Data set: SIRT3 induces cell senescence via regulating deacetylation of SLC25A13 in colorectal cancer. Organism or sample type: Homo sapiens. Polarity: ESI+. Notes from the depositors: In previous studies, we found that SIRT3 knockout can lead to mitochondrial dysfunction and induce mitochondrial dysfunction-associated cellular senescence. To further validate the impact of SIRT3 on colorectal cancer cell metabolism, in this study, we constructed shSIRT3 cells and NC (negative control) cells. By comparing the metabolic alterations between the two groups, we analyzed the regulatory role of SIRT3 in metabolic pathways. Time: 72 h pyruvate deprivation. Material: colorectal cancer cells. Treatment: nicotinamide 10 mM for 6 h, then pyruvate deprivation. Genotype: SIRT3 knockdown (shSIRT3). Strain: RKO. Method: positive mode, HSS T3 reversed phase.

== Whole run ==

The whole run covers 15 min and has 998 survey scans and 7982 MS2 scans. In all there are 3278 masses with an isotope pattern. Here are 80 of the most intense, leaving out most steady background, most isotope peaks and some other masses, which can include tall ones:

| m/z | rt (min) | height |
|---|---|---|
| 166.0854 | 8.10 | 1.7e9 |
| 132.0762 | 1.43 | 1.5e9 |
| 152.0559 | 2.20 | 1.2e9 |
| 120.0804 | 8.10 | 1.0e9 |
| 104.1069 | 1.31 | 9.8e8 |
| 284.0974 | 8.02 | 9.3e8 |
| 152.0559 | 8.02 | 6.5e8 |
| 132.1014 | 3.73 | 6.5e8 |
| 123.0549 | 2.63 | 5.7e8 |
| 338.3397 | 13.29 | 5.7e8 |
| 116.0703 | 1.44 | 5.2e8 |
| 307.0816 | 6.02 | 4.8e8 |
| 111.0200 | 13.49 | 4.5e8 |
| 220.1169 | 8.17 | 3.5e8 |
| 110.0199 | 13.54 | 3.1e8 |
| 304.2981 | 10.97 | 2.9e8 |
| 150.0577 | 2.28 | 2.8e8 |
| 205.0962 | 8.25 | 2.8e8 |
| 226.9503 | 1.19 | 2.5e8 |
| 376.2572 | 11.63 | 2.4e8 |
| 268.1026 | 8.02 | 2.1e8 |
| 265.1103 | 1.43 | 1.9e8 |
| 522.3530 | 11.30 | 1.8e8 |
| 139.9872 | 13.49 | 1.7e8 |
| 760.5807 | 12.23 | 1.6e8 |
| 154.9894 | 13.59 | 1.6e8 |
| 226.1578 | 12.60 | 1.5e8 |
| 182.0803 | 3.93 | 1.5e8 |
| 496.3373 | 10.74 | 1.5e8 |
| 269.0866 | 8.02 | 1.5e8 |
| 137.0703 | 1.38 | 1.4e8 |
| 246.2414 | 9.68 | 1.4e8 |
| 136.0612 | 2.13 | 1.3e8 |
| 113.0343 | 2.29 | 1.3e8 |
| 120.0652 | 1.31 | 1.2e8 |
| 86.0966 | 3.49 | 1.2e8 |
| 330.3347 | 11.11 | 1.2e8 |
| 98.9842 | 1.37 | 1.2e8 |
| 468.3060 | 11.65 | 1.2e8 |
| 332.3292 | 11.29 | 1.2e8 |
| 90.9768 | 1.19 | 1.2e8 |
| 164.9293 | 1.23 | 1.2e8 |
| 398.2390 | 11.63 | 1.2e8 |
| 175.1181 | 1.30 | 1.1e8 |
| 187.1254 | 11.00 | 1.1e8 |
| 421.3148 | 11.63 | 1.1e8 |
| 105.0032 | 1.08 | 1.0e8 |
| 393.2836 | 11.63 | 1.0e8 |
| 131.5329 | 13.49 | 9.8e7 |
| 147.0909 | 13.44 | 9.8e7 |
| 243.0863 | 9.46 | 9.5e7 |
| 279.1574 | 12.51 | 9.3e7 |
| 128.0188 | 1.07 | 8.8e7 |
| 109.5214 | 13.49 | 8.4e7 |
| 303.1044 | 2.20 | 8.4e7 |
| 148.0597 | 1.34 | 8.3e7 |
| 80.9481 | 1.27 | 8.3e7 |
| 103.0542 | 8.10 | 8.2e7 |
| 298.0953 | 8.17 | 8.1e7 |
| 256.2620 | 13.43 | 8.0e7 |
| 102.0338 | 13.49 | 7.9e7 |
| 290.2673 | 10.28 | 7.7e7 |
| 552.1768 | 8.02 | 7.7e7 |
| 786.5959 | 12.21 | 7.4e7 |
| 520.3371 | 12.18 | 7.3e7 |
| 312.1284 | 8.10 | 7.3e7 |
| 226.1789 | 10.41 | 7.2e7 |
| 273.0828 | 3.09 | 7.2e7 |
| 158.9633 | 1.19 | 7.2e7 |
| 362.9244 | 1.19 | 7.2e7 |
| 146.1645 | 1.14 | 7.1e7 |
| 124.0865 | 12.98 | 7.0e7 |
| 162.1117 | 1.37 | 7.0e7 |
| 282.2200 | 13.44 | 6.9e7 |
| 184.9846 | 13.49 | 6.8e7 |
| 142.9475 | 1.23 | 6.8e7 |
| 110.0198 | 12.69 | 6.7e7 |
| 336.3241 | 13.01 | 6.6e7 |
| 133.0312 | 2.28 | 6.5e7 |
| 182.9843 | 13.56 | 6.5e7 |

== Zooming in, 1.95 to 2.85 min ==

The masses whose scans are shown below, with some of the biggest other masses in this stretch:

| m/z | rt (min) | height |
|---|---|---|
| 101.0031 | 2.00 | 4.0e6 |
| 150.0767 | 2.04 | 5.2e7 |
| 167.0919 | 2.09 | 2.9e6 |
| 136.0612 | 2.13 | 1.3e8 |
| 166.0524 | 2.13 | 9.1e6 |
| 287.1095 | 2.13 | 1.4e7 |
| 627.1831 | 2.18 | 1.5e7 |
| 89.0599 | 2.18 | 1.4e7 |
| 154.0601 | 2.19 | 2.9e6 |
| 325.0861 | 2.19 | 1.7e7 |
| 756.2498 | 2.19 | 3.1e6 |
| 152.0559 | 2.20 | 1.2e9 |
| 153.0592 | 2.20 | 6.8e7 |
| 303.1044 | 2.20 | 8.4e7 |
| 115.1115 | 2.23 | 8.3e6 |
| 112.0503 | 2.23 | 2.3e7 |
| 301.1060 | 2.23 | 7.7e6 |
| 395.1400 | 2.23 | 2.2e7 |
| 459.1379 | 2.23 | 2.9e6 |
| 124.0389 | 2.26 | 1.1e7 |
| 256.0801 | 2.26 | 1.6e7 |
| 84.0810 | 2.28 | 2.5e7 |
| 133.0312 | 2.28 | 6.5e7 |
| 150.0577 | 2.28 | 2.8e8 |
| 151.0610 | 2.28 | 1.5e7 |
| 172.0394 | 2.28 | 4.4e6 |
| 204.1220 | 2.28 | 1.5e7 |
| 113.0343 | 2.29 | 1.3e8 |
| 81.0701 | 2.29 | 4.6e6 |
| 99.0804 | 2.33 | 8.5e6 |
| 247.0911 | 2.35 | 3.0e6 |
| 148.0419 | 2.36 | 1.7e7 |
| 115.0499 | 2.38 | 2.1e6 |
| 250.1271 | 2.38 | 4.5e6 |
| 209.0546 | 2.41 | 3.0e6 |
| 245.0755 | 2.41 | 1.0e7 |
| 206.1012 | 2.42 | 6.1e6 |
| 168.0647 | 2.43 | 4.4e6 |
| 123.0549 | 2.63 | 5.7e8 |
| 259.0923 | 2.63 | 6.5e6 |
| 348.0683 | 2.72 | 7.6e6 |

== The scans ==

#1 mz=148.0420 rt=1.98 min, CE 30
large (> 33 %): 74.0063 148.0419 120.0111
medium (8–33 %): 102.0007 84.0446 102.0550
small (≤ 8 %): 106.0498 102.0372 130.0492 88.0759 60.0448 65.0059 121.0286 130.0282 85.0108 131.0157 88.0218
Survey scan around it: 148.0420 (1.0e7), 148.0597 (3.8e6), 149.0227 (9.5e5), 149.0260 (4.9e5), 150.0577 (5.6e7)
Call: Ion formula C5H10NO2S+; adduct and structure open. Likely class: Carboxylic acids and derivatives.
Peaks:
  74.0063 = C2H4NS+ (loss of C3H6O2)
  84.0446 = C4H6NO+ (loss of CH4OS)
  102.0007 = C3H4NOS+ (loss of C2H6O)
  102.0372 = C4H8NS+ (loss of CH2O2)
  102.0550 = C4H8NO2+ (loss of CH2S)
  120.0111 = C3H6NO2S+ (loss of C2H4)
  148.0419 = C5H10NO2S+ (precursor)

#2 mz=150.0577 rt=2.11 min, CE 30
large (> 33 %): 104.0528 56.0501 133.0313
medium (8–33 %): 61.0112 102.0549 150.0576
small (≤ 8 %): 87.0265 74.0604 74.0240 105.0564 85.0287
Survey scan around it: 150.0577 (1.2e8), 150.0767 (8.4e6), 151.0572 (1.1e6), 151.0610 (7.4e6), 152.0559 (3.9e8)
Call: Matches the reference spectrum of Methionine. Formula C5H11NO2S, ion [M+H]+, structure CSCCC(N)C(=O)O.
Peaks:
  56.0501 = C3H6N+ (loss of C2H6O2S)
  61.0112 = C2H5S+ (loss of C3H7NO2)
  74.0240 = C2H4NO2+ (loss of C3H8S)
  74.0604 = C3H8NO+ (loss of C2H4OS)
  85.0287 = C4H5O2+
  87.0265 = C4H7S+ (loss of CH5NO2)
  102.0549 = C4H8NO2+ (loss of CH4S)
  104.0528 = C4H10NS+ (loss of CH2O2)
  133.0313 = C5H9O2S+ (loss of NH3)
  150.0576 = C5H12NO2S+ (precursor)

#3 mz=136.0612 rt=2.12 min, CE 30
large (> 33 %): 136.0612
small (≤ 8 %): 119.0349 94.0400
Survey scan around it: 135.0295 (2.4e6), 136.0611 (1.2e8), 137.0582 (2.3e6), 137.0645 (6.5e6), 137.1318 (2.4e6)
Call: Ion formula C5H6N5+; adduct and structure open.
Peaks:
  94.0400 = C4H4N3+ (loss of CH2N2)
  119.0349 = C5H3N4+ (loss of NH3)
  136.0612 = C5H6N5+ (precursor)

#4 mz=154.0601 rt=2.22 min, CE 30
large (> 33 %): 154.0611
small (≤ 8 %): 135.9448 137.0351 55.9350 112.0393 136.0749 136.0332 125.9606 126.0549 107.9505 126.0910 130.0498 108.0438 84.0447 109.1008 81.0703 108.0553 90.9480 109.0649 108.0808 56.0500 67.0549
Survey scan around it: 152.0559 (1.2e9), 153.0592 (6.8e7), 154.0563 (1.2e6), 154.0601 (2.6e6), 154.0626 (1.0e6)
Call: Ion formula probably C6H8N3O2+. Another ion of the same compound would help confirm this. The spectrum may be mixed.

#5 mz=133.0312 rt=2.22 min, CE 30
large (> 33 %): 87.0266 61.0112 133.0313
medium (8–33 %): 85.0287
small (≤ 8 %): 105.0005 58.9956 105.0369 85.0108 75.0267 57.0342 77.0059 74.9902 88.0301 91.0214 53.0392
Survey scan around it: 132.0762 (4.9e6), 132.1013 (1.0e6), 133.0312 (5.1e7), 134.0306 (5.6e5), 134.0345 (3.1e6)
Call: Appears at about the same time as scan 2, and together they fit one molecule, C5H11NO2S, as [M+H]+ there and [M+H-NH3]+ here. That would make the ion C5H9O2S+.
Peaks:
  57.0342 = C3H5O+ (loss of C2H4OS)
  58.9956 = C2H3S+ (loss of C3H6O2)
  61.0112 = C2H5S+ (loss of C3H4O2)
  75.0267 = C3H7S+ (loss of C2H2O2)
  85.0108 = C4H5S+ (loss of CH4O2)
  85.0287 = C4H5O2+ (loss of CH4S)
  87.0266 = C4H7S+ (loss of CH2O2)
  105.0005 = C3H5O2S+ (loss of C2H4)
  105.0369 = C4H9OS+ (loss of CO)
  133.0313 = C5H9O2S+ (precursor)
Ranked candidates for C5H8O2S [M+H]+:
  3-methylsulfanyloxolan-2-one, CSC1CCOC1=O: 0.42
  not listed: 0.58

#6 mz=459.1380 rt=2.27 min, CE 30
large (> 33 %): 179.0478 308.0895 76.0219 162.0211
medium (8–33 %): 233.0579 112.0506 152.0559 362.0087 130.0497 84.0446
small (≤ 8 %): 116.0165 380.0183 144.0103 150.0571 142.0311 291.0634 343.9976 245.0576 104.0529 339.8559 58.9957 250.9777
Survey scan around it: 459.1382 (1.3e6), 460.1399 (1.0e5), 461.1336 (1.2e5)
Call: Small ions: 130.0497 C5H8NO3+, 112.0506 C4H6N3O+, 84.0446 C4H6NO+. No confident formula. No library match.

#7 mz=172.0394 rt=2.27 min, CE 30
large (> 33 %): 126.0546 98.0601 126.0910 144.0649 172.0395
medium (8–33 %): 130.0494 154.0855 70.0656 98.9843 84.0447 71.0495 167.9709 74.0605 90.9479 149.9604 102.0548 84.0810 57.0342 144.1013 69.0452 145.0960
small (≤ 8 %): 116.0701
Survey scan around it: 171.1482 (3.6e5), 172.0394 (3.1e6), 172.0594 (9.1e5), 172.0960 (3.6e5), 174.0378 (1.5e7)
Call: Comes out with scan 2, and together they fit one molecule, C5H11NO2S, as [M+H]+ there and [M+Na]+ here. The ion is then C5H11NNaO2S+.

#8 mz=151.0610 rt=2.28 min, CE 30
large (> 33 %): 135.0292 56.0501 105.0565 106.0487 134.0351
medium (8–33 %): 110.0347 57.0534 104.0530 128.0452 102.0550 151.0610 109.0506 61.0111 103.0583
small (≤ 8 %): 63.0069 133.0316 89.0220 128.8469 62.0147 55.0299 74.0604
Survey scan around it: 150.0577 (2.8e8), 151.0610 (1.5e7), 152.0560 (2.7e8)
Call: Ion formula C5H12NO2S+; adduct and structure open. What was isolated is the M+1 isotope of that ion.

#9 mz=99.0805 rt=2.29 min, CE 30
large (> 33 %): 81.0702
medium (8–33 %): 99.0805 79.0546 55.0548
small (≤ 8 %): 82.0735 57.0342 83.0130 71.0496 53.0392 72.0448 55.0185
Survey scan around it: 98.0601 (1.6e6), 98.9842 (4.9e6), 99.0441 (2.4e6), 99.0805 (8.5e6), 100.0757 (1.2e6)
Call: Likely formula C6H10O ([M+H]+, ion C6H11O+).
Peaks:
  55.0548 = C4H7+ (loss of C2H4O)
  57.0342 = C3H5O+ (loss of C3H6)
  81.0702 = C6H9+ (loss of H2O)
  99.0805 = C6H11O+ (precursor)
Ranked candidates for C6H10O [M+H]+:
  Cyclohexanone, O=C1CCCCC1: 0.25
  3-methylcyclopentanone, CC1CCC(=O)C1: 0.08
  4-hexen-3-one, CC=CC(=O)CC: 0.07
  not listed: 0.60

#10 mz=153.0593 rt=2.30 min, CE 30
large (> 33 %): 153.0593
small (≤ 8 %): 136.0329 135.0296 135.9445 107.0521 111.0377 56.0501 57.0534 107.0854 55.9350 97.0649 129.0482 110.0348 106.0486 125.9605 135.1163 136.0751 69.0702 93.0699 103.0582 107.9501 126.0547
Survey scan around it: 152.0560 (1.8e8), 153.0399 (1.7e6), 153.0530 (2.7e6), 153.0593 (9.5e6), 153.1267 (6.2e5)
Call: Ion formula C5H6N5O+; adduct and structure open. What was isolated is the M+1 isotope of that ion.

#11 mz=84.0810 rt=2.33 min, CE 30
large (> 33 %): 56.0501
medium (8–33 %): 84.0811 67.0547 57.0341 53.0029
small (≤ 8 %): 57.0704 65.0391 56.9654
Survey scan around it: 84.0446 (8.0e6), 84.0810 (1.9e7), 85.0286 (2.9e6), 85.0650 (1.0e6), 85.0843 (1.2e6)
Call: Likely formula C5H9N ([M+H]+, ion C5H10N+).
Peaks:
  56.0501 = C3H6N+ (loss of C2H4)
  57.0704 = C4H9+ (loss of HCN)
  67.0547 = C5H7+ (loss of NH3)
  84.0811 = C5H10N+ (precursor)
Ranked candidates for C5H9N [M+H]+:
  Pentanenitrile, CCCCC#N: 0.31
  2-methyl-3-methylideneazetidine, C=C1CNC1C: 0.04
  not listed: 0.65

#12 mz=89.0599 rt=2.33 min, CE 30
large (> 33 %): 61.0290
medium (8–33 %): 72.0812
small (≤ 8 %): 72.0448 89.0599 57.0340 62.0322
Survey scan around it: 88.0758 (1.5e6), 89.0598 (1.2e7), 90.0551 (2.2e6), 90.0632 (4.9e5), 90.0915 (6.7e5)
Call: Likely formula C4H8O2 ([M+H]+, ion C4H9O2+).
Peaks:
  61.0290 = C2H5O2+ (loss of C2H4)
  89.0599 = C4H9O2+ (precursor)
Ranked candidates for C4H8O2 [M+H]+:
  Ethyl acetate, CCOC(C)=O: 0.41
  2-methoxy-3-methyloxirane, COC1OC1C: 0.05
  2-methyloxetan-2-ol, CC1(O)CCO1: 0.04
  not listed: 0.50

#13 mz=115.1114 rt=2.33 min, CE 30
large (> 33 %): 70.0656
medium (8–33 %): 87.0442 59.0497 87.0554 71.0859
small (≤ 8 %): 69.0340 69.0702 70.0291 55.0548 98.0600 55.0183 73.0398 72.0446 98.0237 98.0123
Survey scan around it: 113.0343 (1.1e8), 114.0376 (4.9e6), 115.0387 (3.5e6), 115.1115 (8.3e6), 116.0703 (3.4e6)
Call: Losses from the precursor: C4H8 to 59.0497. Small ions: 71.0859 C5H11+, 70.0656 C4H8N+, 59.0497 C3H7O+. No confident formula. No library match.

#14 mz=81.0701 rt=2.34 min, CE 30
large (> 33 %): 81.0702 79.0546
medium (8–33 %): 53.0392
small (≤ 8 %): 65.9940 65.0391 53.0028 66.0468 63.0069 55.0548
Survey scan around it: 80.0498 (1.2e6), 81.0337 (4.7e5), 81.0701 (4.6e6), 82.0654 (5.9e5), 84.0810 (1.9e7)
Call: Losses from the precursor: C2H4 to 53.0392. Small ions: 79.0546 C6H7+. No confident formula. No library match.

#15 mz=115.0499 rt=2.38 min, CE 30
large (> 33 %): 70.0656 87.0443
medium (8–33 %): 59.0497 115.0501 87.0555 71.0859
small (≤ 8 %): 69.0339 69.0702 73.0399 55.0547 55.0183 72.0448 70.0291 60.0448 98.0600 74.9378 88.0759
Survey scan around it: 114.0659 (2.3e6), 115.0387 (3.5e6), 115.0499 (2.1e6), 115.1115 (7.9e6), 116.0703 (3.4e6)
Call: Likely formula C4H6N2O2 ([M+H]+, ion C4H7N2O2+). The spectrum may be mixed.

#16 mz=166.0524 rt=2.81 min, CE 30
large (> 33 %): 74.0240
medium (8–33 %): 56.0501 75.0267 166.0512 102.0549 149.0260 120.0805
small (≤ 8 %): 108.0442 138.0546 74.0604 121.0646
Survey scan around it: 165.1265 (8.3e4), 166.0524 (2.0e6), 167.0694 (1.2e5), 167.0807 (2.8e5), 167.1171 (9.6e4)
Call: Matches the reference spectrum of Methionine sulfoxide. Formula C5H11NO3S, ion [M+H]+, structure CS(=O)CCC(N)C(=O)O. Stereochemistry is not determined.
Peaks:
  56.0501 = C3H6N+ (loss of C2H6O3S)
  74.0240 = C2H4NO2+ (loss of C3H8OS)
  74.0604 = C3H8NO+ (loss of C2H4O2S)
  102.0549 = C4H8NO2+ (loss of CH4OS)
  149.0260 = C5H9O3S+ (loss of NH3)
  166.0512 = C5H12NO3S+ (precursor)

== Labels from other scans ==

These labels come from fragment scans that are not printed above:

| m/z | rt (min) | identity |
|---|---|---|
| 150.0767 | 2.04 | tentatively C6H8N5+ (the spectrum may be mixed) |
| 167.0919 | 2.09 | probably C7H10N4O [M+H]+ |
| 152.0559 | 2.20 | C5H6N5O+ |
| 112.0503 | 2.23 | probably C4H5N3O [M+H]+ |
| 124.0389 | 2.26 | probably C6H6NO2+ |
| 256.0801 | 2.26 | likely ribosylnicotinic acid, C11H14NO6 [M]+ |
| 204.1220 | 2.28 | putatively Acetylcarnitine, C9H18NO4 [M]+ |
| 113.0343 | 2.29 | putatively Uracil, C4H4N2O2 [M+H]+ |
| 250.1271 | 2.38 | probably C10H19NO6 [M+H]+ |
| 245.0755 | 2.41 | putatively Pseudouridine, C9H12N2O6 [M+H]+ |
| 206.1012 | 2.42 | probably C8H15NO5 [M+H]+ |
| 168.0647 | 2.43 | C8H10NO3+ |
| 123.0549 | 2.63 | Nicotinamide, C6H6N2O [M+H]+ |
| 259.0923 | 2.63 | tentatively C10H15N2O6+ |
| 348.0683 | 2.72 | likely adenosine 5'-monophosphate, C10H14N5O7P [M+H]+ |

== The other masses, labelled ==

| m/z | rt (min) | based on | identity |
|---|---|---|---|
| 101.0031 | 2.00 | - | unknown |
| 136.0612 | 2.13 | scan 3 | C5H6N5+ |
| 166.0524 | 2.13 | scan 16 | putatively Methionine sulfoxide, C5H11NO3S [M+H]+ |
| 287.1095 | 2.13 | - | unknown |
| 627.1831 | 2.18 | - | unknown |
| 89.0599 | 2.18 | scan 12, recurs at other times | probably C4H8O2 [M+H]+ (perhaps background, or a peak's tail) |
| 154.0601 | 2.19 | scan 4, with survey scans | probably an isotope peak of 152.0559, and not the ion that its scan alone suggests |
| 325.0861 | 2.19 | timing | probably [2M+Na]+ of the molecule that gives 152.0559 (C5H5N5O) |
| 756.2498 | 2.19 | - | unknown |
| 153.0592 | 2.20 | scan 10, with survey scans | probably an isotope peak of 150.0577 |
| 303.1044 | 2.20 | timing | probably [2M+H]+ of the molecule that gives 152.0559 (C5H5N5O) |
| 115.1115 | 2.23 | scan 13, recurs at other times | unknown (perhaps background, or a peak's tail) |
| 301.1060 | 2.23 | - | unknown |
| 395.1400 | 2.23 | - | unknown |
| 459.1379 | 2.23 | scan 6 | unknown |
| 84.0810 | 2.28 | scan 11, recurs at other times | probably C5H9N [M+H]+ (perhaps background, or a peak's tail) |
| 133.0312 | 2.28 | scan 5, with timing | probably [M+H-NH3]+ of the molecule that gives 150.0577 (putatively Methionine) |
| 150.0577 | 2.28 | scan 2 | putatively Methionine, C5H11NO2S [M+H]+ |
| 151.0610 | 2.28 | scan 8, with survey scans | probably an isotope peak of 150.0577 |
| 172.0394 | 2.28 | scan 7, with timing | probably [M+Na]+ of the molecule that gives 150.0577 (putatively Methionine) |
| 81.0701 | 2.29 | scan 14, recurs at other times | unknown (perhaps background, or a peak's tail) |
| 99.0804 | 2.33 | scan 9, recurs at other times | probably C6H10O [M+H]+ (perhaps background, or a peak's tail) |
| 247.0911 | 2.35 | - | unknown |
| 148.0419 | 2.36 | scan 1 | C5H10NO2S+ |
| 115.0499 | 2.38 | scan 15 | probably C4H6N2O2 [M+H]+ (the spectrum may be mixed) |
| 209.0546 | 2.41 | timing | probably [M+H-2H2O]+ of the molecule that gives 245.0755 (putatively Pseudouridine) |

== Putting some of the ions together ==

- At 2.20 min, 3 masses probably come from one molecule, C5H5N5O: 152.0559 [M+H]+, 303.1044 [2M+H]+ and 325.0861 [2M+Na]+.
- At 2.28 min, 3 masses probably come from one molecule, putatively Methionine (C5H11NO2S): 150.0577 [M+H]+, 172.0394 [M+Na]+ and 133.0312 [M+H-NH3]+.
- At 2.41 min, 2 masses probably come from one molecule, putatively Pseudouridine (C9H12N2O6): 245.0755 [M+H]+ and 209.0546 [M+H-2H2O]+.